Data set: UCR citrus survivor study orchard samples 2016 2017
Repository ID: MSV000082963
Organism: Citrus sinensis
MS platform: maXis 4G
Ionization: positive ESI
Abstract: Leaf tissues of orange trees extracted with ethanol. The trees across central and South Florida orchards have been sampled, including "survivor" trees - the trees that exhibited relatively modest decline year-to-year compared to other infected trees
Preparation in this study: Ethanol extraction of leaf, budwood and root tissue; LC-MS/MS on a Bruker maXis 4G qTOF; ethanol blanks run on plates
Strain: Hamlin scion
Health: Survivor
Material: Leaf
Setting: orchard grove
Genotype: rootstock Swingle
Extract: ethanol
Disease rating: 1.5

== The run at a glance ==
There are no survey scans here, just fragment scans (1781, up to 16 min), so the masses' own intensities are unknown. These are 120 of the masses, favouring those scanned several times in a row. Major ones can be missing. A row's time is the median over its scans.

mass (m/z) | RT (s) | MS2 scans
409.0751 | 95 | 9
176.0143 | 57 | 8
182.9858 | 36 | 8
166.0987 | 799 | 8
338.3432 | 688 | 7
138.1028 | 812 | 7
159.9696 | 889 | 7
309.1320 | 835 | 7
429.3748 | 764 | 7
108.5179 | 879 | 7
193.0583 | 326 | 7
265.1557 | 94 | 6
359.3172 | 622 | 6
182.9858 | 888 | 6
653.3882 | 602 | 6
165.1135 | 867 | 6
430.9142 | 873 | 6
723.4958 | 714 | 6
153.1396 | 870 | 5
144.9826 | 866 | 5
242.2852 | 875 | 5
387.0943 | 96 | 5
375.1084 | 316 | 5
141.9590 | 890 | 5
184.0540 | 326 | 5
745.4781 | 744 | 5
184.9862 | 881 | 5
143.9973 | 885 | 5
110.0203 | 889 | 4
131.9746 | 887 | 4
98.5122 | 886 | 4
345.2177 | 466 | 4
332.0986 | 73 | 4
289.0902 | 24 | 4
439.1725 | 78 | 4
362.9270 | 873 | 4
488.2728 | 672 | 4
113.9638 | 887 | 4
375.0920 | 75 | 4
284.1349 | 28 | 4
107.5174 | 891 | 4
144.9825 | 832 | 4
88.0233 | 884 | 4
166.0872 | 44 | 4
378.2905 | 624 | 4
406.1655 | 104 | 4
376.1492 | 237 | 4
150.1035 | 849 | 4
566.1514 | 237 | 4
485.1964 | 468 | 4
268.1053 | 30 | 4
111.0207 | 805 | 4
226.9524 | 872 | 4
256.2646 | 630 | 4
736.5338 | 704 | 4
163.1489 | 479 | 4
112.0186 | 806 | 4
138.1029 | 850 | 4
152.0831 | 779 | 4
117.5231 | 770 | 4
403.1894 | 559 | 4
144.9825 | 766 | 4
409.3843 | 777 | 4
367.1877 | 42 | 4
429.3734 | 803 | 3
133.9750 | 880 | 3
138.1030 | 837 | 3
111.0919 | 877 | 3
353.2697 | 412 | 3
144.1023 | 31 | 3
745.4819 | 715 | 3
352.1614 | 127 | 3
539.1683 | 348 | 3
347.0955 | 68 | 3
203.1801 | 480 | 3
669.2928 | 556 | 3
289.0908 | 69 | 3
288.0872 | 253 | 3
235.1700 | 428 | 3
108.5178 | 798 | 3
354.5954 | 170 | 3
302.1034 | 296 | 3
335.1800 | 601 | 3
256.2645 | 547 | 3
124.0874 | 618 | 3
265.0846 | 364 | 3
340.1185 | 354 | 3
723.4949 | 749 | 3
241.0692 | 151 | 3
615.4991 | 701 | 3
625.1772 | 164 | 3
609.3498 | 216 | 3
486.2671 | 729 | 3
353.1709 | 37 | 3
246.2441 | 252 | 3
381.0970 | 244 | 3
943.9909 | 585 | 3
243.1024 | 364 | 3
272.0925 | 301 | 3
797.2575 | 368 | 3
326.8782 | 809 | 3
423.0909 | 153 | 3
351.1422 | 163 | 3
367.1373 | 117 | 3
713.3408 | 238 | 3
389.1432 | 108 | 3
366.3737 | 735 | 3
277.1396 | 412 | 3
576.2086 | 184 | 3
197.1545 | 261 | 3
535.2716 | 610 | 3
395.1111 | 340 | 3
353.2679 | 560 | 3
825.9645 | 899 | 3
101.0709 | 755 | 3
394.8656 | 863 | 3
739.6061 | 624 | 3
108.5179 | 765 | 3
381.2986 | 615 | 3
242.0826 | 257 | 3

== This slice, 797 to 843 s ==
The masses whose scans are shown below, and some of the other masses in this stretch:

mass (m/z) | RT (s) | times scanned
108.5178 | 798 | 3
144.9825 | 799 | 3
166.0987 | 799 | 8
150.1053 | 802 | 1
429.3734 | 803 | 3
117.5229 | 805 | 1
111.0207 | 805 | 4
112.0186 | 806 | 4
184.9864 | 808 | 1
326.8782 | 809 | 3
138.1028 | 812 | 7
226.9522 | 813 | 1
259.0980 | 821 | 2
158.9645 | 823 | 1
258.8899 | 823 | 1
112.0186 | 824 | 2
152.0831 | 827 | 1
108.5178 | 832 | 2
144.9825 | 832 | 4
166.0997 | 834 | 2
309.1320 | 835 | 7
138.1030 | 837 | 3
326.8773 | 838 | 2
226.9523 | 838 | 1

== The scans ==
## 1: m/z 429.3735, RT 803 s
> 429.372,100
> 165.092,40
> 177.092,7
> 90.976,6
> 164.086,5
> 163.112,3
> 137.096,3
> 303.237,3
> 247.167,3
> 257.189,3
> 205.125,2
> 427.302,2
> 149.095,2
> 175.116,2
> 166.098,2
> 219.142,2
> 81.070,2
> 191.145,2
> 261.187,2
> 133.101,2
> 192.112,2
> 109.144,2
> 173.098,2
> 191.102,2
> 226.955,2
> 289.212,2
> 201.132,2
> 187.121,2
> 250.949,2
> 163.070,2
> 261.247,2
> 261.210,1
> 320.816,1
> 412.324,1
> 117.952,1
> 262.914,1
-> Composition C29H49O2+; not identified further.

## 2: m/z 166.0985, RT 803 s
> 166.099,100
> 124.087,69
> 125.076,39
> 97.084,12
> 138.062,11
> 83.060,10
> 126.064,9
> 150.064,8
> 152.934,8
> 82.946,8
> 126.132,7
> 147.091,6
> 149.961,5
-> Precursor loses C2H2O to 124.087. Small ions: 83.060 C4H7N2+.

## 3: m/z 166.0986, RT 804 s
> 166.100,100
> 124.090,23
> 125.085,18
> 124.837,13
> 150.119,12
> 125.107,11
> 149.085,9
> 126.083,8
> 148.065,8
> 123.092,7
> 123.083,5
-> Precursor loses HNCO to 123.092. Small ions: 123.092 C7H11N2+.

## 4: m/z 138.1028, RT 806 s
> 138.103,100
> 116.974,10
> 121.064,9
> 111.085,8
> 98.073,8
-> Ion formula probably C7H12N3+.

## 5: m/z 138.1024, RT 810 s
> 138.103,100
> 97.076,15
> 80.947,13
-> Ion formula probably C7H12N3+. A better scan would help confirm this. (p = 0.90).
Assigned peaks:
- 97.076 C5H9N2+ (C2H3N lost)
- 138.103 precursor

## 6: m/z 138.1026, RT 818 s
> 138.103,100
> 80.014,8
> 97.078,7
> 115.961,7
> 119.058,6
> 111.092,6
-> Ion formula probably C7H12N3+.

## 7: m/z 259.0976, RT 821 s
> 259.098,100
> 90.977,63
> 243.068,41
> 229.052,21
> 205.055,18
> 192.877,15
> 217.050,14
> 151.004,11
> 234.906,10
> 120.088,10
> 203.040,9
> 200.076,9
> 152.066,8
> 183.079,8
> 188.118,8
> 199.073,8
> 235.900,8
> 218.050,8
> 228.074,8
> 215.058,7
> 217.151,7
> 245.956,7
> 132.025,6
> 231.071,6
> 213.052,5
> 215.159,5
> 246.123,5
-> Ion formula probably C15H15O4+. A better scan would help confirm this.

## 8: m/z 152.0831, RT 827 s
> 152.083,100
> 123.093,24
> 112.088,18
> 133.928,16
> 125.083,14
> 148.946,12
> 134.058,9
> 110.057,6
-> Ion formula probably C7H10N3O+. A better scan would help confirm this.

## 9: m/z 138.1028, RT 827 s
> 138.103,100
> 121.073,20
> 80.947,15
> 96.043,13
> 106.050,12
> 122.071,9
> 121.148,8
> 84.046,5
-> Ion formula probably C7H12N3+.

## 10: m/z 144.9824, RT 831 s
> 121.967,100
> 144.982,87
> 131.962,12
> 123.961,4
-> Likely inorganic or metal-containing ion. (p = 0.80)

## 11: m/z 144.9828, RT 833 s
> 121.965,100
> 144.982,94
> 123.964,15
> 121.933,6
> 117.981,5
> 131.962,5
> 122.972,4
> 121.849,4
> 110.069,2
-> Likely inorganic or metal-containing ion. (p = 0.80)

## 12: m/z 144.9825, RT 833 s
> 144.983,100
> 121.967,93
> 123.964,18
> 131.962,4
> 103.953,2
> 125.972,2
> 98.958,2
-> Likely inorganic or metal-containing ion. (p = 0.80)

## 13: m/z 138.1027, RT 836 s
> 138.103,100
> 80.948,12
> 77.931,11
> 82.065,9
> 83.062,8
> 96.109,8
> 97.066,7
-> Ion formula probably C7H12N3+.

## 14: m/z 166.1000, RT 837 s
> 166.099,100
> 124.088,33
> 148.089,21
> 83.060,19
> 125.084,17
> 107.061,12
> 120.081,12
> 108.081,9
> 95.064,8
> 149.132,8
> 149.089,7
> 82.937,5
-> Precursor loses H2O to 148.089.

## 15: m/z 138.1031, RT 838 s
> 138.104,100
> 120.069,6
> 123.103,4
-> Ion C7H12N3+, likely [M+H]+ of C7H11N3; structure open. A better scan would help confirm this. (p = 0.84).
Chance of each structure for C7H11N3 [M+H]+:
- 2,4,6-triaminotoluene, Cc1c(N)cc(N)cc1N, p=0.21
- 3,4-diimino-2,5-dimethylcyclopenten-1-amine, CC1=C(N)C(C)C(=N)C1=N, p=0.14
- 6-ethylpyridine-2,3-diamine, CCc1ccc(N)c(N)n1, p=0.06
- something else, p=0.59

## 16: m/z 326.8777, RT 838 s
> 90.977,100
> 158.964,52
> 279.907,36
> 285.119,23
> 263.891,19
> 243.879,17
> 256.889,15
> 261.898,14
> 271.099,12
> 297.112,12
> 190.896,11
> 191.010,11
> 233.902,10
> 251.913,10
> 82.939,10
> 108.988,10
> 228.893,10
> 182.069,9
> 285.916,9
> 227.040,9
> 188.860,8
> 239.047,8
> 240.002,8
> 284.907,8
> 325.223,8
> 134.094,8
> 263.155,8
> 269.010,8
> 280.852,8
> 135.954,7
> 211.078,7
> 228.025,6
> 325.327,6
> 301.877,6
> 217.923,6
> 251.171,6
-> Reads as salt cluster ion (C2H6O6Cl2Na4K+). A better scan would help confirm this. (p = 0.93)

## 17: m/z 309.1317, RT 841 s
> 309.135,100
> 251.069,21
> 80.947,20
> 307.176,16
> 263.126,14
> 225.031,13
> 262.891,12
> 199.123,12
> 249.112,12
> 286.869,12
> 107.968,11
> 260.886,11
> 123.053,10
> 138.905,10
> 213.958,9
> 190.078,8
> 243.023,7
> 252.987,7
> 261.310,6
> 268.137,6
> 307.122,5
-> Precursor loses CH2O2 to 263.126, C2H4O2 to 249.112.

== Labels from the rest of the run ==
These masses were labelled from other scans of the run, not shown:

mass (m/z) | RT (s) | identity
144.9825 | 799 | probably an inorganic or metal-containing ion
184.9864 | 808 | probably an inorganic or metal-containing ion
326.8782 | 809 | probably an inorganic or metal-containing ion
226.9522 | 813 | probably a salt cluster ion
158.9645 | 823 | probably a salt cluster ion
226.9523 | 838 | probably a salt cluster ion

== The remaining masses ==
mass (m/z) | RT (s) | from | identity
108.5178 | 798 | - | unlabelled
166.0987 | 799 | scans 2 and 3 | unlabelled
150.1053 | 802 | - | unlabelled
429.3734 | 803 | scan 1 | probably C29H49O2+
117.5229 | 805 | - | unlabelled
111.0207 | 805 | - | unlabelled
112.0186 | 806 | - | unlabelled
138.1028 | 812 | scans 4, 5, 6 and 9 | tentatively C7H12N3+
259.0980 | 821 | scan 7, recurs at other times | tentatively C15H15O4+ (perhaps background, or a peak's tail)
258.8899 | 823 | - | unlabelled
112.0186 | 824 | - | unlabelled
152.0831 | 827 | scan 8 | tentatively C7H10N3O+
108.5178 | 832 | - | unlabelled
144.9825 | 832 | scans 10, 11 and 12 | probably an inorganic or metal-containing ion
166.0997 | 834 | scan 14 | unlabelled
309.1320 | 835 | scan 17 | unlabelled
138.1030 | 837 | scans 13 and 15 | probably C7H11N3 [M+H]+
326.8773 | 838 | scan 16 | probably a salt cluster ion